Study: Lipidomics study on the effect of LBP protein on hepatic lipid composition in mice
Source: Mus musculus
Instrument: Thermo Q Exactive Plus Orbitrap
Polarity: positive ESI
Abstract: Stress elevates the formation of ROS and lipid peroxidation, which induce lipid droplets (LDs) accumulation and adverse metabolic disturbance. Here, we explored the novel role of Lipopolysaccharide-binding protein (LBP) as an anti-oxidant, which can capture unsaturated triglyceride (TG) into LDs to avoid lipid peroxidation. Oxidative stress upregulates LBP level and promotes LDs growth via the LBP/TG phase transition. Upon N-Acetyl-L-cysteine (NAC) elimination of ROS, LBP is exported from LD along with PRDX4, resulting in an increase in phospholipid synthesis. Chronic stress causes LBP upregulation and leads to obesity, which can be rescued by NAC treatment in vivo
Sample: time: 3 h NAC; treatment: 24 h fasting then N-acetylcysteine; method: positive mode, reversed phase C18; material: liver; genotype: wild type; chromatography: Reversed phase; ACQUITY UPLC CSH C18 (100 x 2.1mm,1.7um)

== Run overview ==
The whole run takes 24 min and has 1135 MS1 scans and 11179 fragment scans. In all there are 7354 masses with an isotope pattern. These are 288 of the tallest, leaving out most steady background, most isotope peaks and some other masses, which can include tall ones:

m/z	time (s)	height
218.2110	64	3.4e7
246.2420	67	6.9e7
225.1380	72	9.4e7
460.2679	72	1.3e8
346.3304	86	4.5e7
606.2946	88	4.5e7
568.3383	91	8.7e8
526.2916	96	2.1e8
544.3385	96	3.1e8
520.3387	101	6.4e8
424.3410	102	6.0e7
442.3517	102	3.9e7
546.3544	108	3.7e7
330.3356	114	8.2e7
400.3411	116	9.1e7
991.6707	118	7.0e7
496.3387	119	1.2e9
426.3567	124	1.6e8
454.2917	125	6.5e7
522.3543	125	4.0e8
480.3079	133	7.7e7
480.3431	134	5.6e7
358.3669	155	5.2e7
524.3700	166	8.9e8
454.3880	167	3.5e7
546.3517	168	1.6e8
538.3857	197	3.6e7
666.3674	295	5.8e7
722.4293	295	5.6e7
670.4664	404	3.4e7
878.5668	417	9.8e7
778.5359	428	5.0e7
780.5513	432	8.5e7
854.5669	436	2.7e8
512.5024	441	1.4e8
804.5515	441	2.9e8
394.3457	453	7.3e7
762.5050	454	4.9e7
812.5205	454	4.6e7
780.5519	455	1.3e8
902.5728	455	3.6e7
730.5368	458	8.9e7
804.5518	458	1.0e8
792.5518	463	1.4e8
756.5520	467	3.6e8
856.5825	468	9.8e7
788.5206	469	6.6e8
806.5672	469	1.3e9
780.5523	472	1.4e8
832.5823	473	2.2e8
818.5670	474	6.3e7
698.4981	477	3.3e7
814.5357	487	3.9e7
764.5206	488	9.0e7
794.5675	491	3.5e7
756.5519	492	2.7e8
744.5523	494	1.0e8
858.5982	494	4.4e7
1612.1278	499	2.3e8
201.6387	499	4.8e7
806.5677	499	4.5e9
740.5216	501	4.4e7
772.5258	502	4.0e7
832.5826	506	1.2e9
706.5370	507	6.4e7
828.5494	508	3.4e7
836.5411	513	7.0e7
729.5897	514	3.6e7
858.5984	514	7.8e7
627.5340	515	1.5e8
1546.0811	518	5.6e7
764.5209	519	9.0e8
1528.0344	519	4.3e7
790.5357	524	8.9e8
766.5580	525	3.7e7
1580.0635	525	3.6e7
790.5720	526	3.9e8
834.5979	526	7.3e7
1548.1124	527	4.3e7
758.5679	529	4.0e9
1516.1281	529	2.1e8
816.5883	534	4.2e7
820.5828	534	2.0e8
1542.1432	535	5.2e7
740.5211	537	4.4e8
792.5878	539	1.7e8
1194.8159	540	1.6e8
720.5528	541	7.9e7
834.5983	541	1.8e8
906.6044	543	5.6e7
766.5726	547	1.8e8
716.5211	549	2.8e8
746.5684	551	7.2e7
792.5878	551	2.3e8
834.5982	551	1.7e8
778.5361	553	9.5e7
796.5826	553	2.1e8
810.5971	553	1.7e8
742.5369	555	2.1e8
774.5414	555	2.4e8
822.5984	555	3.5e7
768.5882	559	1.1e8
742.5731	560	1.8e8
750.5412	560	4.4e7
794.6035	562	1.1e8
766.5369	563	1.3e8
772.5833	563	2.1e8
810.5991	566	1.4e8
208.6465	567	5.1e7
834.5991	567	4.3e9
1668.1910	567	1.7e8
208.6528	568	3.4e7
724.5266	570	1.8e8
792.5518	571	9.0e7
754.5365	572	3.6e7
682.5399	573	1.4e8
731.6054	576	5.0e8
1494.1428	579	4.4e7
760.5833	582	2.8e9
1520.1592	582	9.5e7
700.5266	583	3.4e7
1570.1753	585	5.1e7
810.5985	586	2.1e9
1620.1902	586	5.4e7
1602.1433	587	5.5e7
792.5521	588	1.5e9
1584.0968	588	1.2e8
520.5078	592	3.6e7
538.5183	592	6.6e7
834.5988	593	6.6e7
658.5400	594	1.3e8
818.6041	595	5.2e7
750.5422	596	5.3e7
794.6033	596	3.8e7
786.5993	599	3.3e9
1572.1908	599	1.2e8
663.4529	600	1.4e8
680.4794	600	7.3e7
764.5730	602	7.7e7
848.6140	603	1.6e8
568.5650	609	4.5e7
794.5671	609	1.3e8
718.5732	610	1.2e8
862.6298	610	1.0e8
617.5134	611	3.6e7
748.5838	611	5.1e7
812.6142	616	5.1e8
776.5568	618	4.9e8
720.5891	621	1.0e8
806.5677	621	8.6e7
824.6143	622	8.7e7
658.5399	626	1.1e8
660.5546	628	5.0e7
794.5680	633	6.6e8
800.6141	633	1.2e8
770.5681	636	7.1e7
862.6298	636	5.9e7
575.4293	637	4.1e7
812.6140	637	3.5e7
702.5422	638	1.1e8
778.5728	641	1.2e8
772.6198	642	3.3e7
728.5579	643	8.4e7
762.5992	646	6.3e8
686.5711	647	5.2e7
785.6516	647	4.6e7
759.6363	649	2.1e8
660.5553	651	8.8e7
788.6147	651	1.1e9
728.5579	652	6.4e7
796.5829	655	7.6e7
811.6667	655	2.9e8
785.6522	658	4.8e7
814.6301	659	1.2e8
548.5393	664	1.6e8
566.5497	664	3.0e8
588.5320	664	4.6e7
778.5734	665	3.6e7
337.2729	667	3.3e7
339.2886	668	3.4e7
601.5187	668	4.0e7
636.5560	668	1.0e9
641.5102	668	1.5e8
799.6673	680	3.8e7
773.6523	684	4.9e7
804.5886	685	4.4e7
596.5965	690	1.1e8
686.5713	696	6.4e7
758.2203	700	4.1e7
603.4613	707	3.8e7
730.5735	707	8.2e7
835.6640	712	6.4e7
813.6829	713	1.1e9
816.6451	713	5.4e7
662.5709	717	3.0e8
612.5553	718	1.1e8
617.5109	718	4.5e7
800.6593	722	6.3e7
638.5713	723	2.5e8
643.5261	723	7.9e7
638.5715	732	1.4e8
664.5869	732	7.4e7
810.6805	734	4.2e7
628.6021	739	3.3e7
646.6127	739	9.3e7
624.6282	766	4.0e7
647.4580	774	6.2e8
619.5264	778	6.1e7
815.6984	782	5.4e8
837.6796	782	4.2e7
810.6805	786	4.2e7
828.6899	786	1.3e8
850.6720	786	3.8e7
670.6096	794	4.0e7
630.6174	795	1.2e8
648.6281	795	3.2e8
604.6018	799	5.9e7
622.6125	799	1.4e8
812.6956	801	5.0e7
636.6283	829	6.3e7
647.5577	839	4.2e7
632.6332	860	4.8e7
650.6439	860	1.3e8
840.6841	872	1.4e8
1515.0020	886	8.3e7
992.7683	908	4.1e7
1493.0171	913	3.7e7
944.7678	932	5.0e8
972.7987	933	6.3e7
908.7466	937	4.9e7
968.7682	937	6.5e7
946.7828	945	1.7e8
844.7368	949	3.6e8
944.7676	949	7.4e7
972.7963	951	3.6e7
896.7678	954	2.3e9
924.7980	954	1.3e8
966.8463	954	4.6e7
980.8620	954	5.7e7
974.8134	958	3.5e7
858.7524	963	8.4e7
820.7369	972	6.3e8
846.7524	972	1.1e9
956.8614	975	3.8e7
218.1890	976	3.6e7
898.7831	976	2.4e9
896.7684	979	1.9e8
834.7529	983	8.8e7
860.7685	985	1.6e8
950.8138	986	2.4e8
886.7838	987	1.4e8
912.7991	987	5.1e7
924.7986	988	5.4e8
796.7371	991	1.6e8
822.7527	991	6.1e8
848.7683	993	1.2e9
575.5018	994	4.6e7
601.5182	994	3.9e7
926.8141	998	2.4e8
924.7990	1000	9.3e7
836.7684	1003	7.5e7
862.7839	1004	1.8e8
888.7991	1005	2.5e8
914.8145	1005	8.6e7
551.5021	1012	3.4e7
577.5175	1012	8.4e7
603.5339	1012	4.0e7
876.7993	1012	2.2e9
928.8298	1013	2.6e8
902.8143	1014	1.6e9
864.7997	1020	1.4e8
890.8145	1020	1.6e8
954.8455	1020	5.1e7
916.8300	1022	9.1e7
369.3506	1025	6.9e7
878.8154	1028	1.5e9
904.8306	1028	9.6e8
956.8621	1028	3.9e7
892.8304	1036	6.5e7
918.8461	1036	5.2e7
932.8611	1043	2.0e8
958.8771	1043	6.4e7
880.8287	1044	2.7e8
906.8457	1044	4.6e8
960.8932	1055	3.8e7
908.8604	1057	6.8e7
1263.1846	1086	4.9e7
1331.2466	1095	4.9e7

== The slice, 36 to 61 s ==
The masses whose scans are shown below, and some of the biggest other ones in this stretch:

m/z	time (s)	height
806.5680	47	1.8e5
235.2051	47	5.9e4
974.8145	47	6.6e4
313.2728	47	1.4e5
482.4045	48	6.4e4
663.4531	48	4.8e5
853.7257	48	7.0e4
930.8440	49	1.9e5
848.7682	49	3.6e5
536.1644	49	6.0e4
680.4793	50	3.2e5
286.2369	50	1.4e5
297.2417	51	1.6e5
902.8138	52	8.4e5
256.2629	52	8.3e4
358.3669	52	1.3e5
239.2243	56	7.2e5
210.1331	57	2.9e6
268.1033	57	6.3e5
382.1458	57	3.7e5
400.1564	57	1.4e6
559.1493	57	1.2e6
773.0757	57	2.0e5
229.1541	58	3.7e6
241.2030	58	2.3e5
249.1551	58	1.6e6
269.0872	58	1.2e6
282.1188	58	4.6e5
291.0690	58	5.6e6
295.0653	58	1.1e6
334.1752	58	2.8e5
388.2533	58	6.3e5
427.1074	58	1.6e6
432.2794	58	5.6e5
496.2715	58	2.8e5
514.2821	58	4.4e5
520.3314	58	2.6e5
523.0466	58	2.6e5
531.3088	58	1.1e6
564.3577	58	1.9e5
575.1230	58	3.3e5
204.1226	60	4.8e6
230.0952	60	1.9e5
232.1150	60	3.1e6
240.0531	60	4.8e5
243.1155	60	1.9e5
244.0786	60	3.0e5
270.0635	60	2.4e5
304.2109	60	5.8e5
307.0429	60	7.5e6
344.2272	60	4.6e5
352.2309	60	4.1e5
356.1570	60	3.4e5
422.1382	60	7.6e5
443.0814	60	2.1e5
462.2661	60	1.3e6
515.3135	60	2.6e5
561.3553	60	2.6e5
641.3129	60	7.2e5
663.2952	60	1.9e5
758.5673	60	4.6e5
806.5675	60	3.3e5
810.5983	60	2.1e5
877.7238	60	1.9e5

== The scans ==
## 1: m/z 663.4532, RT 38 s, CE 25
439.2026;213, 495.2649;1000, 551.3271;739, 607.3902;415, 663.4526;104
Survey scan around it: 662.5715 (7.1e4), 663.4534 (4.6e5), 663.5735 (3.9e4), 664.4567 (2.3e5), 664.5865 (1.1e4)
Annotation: [M+H]+, C42H63O4P, CC(C)(C)c1ccc(OP(=O)(Oc2ccc(C(C)(C)C)cc2C(C)(C)C)Oc2ccc(C(C)(C)C)cc2C(C)(C)C)c(C(C)(C)C)c1, Tris(2,4-di-tert-butylphenyl)phosphate [level 2].
Assigned peaks:
439.2026 C26H32O4P+
495.2649 C30H40O4P+
551.3271 C34H48O4P+
607.3902 C38H56O4P+ loss of C4H8
663.4526 C42H64O4P+ precursor

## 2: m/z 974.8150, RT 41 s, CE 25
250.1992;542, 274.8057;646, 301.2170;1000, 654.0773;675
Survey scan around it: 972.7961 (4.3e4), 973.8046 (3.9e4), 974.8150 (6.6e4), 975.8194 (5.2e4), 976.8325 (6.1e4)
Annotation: Likely formula C63H104O6 ([M+NH4]+, ion C63H108NO6+).

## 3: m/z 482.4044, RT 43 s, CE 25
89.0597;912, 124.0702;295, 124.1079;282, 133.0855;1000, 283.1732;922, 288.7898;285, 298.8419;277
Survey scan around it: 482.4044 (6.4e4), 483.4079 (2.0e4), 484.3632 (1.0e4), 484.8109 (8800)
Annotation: Composition C25H56NO7+; not identified further. A better scan would help confirm this.

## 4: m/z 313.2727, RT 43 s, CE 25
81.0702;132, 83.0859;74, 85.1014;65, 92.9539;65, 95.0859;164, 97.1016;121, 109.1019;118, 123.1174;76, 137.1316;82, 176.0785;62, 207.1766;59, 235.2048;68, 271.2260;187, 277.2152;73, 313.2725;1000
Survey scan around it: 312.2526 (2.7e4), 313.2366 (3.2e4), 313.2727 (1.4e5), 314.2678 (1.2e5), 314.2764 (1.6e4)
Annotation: Composition C19H37O3+; not identified further. Likely class: Glycerolipids. May be an in-source fragment.
Assigned peaks:
81.0702 C6H9+
83.0859 C6H11+
85.1014 C6H13+
95.0859 C7H11+
97.1016 C7H13+
109.1019 C8H13+
123.1174 C9H15+
271.2260 C16H31O3+ loss of C3H6
313.2725 C19H37O3+ precursor

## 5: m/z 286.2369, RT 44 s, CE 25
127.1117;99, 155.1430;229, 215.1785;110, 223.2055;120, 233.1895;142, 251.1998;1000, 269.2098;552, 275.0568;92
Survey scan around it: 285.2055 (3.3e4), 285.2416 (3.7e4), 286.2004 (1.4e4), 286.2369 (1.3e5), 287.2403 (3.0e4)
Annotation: Likely formula C16H28O3 ([M+NH4]+, ion C16H32NO3+).

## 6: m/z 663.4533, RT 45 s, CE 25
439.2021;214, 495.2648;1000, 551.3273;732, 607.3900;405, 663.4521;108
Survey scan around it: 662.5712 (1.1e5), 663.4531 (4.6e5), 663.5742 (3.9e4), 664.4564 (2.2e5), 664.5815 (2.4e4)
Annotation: Putatively Tris(2,4-di-tert-butylphenyl)phosphate (C42H63O4P, [M+H]+): CC(C)(C)c1ccc(OP(=O)(Oc2ccc(C(C)(C)C)cc2C(C)(C)C)Oc2ccc(C(C)(C)C)cc2C(C)(C)C)c(C(C)(C)C)c1.
Assigned peaks:
439.2021 C26H32O4P+
495.2648 C30H40O4P+
551.3273 C34H48O4P+
607.3900 C38H56O4P+ loss of C4H8
663.4521 C42H64O4P+ precursor

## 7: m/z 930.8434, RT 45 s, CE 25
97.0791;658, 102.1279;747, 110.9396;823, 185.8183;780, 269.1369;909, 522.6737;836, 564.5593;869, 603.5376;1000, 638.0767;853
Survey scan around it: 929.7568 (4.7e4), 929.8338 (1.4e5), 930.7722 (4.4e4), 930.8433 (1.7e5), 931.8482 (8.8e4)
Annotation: Ion formula probably C59H112NO6+.

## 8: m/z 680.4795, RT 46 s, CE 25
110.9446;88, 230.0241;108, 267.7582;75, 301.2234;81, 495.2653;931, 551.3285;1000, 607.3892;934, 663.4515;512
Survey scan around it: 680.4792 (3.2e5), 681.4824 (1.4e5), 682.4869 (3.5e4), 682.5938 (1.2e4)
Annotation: Likely Tris(2,4-di-tert-butylphenyl)phosphate, CC(C)(C)c1ccc(OP(=O)(Oc2ccc(C(C)(C)C)cc2C(C)(C)C)Oc2ccc(C(C)(C)C)cc2C(C)(C)C)c(C(C)(C)C)c1 or a close isomer (C42H63O4P, [M+NH4]+).
Assigned peaks:
495.2653 C30H40O4P+
551.3285 C34H48O4P+
Ranked candidates for C42H63O4P [M+NH4]+:
Tris(2,4-di-tert-butylphenyl)phosphate, CC(C)(C)c1ccc(OP(=O)(Oc2ccc(C(C)(C)C)cc2C(C)(C)C)Oc2ccc(C(C)(C)C)cc2C(C)(C)C)c(C(C)(C)C)c1 (0.35)
tris(3,5-ditert-butylphenyl) phosphate, CC(C)(C)c1cc(OP(=O)(Oc2cc(C(C)(C)C)cc(C(C)(C)C)c2)Oc2cc(C(C)(C)C)cc(C(C)(C)C)c2)cc(C(C)(C)C)c1 (0.04)
other (0.61)

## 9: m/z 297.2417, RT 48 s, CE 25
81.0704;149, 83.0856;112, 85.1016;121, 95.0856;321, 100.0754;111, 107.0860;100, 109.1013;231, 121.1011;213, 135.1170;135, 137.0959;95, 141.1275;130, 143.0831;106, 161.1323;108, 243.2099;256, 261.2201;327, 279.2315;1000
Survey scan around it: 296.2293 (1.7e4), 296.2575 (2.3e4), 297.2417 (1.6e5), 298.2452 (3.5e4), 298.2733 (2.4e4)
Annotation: Composition C18H33O3+; not identified further.
Assigned peaks:
81.0704 C6H9+
83.0856 C6H11+
85.1016 C6H13+
95.0856 C7H11+
107.0860 C8H11+
109.1013 C8H13+
121.1011 C9H13+
135.1170 C10H15+
137.0959 C9H13O+
141.1275 C9H17O+
161.1323 C12H17+
279.2315 C18H31O2+ loss of H2O

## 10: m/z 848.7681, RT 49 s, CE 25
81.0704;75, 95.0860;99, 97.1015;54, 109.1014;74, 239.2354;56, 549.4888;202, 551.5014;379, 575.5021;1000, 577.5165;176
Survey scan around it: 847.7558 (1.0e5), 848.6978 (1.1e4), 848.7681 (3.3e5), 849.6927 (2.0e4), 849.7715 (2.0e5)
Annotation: triacylglycerol; TG 50:2; C53H98O6; [M+NH4]+.
Assigned peaks:
81.0704 C6H9+
95.0860 C7H11+
97.1015 C7H13+
109.1014 C8H13+
549.4888 C35H65O4+
575.5021 C37H67O4+

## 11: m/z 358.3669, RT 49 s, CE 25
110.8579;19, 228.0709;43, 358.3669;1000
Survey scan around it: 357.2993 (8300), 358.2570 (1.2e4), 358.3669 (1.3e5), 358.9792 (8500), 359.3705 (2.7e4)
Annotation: Ion formula probably C22H48NO2+. A better scan would help confirm this.

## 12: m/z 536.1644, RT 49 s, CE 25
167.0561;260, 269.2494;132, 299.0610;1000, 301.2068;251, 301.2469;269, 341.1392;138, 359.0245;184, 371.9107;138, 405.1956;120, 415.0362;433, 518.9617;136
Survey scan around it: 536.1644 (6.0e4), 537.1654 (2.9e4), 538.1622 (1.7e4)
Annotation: Likely siloxane background ion.

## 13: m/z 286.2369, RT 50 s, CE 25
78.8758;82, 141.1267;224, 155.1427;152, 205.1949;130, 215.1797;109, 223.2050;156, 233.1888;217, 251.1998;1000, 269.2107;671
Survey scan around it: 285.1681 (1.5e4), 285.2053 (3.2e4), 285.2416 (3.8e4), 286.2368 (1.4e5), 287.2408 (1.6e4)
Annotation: Likely formula C16H28O3 ([M+NH4]+, ion C16H32NO3+).

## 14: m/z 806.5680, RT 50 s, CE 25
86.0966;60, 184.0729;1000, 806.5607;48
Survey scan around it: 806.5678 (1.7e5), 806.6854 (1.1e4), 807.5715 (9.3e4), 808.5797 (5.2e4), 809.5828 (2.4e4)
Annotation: [M+H]+ of PC 38:6, C46H80NO8P (rule-based lipid annotation). Only the total of carbons and double bonds is known.
Assigned peaks:
86.0966 C5H12N+
184.0729 C5H15NO4P+

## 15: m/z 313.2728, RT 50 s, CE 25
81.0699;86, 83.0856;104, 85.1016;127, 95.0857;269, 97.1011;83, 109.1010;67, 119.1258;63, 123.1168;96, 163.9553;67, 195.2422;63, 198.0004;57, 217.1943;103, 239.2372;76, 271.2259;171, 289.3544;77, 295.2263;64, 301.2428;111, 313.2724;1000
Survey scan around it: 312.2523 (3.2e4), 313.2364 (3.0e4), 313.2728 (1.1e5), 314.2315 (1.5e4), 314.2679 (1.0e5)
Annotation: Fragments with one fitting formula: 123.1168 C9H15+, 109.1010 C8H13+, 97.1011 C7H13+, 95.0857 C7H11+, 85.1016 C6H13+, 83.0856 C6H11+, 81.0699 C6H9+. Formula: undetermined. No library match.

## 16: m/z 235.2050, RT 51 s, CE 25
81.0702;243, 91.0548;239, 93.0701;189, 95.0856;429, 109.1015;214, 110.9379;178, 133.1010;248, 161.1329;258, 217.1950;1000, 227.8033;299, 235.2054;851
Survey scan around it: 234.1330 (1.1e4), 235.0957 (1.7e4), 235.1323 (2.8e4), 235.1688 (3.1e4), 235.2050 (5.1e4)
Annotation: Composition C16H27O+; not identified further.
Assigned peaks:
81.0702 C6H9+
91.0548 C7H7+
93.0701 C7H9+
95.0856 C7H11+
109.1015 C8H13+
133.1010 C10H13+
161.1329 C12H17+ loss of C4H10O
217.1950 C16H25+ loss of H2O
235.2054 C16H27O+ precursor

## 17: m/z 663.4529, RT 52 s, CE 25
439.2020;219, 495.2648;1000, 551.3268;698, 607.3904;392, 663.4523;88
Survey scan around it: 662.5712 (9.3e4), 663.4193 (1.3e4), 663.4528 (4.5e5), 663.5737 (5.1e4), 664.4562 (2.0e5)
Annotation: [M+H]+ of Tris(2,4-di-tert-butylphenyl)phosphate (C42H63O4P); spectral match. CC(C)(C)c1ccc(OP(=O)(Oc2ccc(C(C)(C)C)cc2C(C)(C)C)Oc2ccc(C(C)(C)C)cc2C(C)(C)C)c(C(C)(C)C)c1.
Assigned peaks:
495.2648 C30H40O4P+
607.3904 C38H56O4P+ loss of C4H8
663.4523 C42H64O4P+ precursor

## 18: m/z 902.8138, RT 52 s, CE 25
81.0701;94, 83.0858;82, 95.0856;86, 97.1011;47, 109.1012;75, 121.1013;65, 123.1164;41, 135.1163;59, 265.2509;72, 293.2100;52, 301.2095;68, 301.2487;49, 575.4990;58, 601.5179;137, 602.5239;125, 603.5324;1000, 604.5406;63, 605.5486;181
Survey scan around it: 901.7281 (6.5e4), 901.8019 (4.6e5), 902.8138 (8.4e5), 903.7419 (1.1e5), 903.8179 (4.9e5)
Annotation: triacylglycerol; TG 54:3; C57H104O6; [M+NH4]+. Sum composition; the individual chains are not resolved.
Assigned peaks:
81.0701 C6H9+
83.0858 C6H11+
95.0856 C7H11+
97.1011 C7H13+
109.1012 C8H13+
121.1013 C9H13+
123.1164 C9H15+
135.1163 C10H15+
601.5179 C39H69O4+

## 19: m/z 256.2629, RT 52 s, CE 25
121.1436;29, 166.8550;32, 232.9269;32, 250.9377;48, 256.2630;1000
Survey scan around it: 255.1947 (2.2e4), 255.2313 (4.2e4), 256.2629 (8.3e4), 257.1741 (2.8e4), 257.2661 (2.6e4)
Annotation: Ion formula probably C16H34NO+.

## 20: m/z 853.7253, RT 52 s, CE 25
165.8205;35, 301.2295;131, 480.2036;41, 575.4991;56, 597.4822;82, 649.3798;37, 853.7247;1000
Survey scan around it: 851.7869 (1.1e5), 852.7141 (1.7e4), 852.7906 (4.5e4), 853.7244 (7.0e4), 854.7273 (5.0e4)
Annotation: Ion formula probably C55H97O6+. A better scan would help confirm this.

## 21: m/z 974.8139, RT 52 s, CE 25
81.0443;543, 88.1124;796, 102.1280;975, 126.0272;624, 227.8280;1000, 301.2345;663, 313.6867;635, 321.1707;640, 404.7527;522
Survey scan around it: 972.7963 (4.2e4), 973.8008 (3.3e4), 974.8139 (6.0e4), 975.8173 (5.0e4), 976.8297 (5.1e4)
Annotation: Ion formula probably C63H108NO6+.

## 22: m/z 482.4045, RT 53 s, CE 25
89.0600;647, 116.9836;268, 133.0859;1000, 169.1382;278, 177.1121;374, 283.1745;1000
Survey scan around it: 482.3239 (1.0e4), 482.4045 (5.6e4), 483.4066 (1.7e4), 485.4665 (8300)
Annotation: Likely formula C25H52O7 ([M+NH4]+, ion C25H56NO7+).
Assigned peaks:
283.1745 C12H27O7+
Ranked candidates for C25H52O7 [M+NH4]+:
CCCCCCCCCCCCCOCCOCCOCCOCCOCCOCCO (0.28)
CCCCCCCCCCCC(C)OCCOCCOCCOCCOCCOCCO (in silico) (0.06)
other (0.66)

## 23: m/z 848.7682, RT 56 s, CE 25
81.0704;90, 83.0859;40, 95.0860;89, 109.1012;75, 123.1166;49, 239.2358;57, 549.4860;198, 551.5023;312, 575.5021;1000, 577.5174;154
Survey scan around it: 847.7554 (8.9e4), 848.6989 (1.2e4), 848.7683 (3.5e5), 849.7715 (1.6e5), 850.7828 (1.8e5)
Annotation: triacylglycerol; TG 50:2; C53H98O6; [M+NH4]+.
Assigned peaks:
81.0704 C6H9+
83.0859 C6H11+
95.0860 C7H11+
109.1012 C8H13+
123.1166 C9H15+
551.5023 C35H67O4+
575.5021 C37H67O4+

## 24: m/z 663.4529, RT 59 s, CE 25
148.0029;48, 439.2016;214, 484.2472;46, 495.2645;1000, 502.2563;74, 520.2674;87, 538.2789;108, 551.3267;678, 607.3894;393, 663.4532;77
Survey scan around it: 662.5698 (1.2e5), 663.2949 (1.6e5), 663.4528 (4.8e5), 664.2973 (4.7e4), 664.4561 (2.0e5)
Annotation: C42H63O4P, seen as [M+H]+. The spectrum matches Tris(2,4-di-tert-butylphenyl)phosphate, CC(C)(C)c1ccc(OP(=O)(Oc2ccc(C(C)(C)C)cc2C(C)(C)C)Oc2ccc(C(C)(C)C)cc2C(C)(C)C)c(C(C)(C)C)c1 (MSI level 2). Isomers are not excluded.
Assigned peaks:
495.2645 C30H40O4P+
607.3894 C38H56O4P+ loss of C4H8
663.4532 C42H64O4P+ precursor

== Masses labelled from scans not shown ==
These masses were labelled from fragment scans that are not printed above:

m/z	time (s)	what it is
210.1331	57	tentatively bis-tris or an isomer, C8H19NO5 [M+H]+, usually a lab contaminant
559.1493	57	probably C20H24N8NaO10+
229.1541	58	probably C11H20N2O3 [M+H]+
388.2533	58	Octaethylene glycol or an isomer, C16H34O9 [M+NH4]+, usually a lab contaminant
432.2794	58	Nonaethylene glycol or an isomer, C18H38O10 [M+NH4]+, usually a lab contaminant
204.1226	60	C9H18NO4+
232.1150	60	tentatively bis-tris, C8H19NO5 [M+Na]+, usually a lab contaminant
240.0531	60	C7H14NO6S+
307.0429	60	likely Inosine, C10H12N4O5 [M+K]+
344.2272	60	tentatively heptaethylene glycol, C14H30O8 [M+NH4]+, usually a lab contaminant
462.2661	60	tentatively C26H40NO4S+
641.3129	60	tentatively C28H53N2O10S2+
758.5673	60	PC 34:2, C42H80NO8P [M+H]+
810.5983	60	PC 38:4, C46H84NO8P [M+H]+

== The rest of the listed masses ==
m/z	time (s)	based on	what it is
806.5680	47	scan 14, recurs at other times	PC 38:6, C46H80NO8P [M+H]+ (perhaps background, or a peak's tail)
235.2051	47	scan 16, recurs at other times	C16H27O+ (perhaps background, or a peak's tail)
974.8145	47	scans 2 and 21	probably C63H104O6 [M+NH4]+
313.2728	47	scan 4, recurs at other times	C19H37O3+ (perhaps background, or a peak's tail)
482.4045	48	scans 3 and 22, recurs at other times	probably C25H52O7 [M+NH4]+ (perhaps background, or a peak's tail)
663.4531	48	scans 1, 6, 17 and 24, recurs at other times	putatively Tris(2,4-di-tert-butylphenyl)phosphate, C42H63O4P [M+H]+, usually a lab contaminant (perhaps background, or a peak's tail)
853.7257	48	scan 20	tentatively C55H97O6+
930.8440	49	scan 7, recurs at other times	tentatively C59H112NO6+ (perhaps background, or a peak's tail)
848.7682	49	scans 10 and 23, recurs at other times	TG 50:2, C53H98O6 [M+NH4]+ (perhaps background, or a peak's tail)
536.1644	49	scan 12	probably a siloxane background ion
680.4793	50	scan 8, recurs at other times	likely Tris(2,4-di-tert-butylphenyl)phosphate or an isomer, C42H63O4P [M+NH4]+, usually a lab contaminant (perhaps background, or a peak's tail)
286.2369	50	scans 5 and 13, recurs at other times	probably C16H28O3 [M+NH4]+ (perhaps background, or a peak's tail)
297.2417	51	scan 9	C18H33O3+
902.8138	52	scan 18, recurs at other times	TG 54:3, C57H104O6 [M+NH4]+ (perhaps background, or a peak's tail)
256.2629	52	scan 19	tentatively C16H34NO+
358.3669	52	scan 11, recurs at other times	tentatively C22H48NO2+ (perhaps background, or a peak's tail)
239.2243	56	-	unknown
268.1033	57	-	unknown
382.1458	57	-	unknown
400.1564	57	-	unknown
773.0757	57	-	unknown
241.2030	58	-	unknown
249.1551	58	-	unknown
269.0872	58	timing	probably [M+H]+ of the molecule that gives 307.0429 (likely Inosine)
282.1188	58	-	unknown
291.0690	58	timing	probably [M+Na]+ of the molecule that gives 307.0429 (likely Inosine)
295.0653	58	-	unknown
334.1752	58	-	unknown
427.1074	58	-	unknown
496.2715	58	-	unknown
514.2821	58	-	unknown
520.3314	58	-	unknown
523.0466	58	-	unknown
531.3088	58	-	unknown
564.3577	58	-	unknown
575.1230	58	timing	probably [2M+K]+ of the molecule that gives 307.0429 (likely Inosine)
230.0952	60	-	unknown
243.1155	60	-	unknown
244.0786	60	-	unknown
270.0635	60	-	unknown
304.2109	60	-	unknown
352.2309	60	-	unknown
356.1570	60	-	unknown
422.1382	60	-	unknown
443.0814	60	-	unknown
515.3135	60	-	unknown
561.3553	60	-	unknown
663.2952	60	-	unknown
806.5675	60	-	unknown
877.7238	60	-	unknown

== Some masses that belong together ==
- At 60 s, 4 masses probably come from one molecule, likely Inosine (C10H12N4O5): 307.0429 [M+K]+, 269.0872 [M+H]+, 291.0690 [M+Na]+ and 575.1230 [2M+K]+.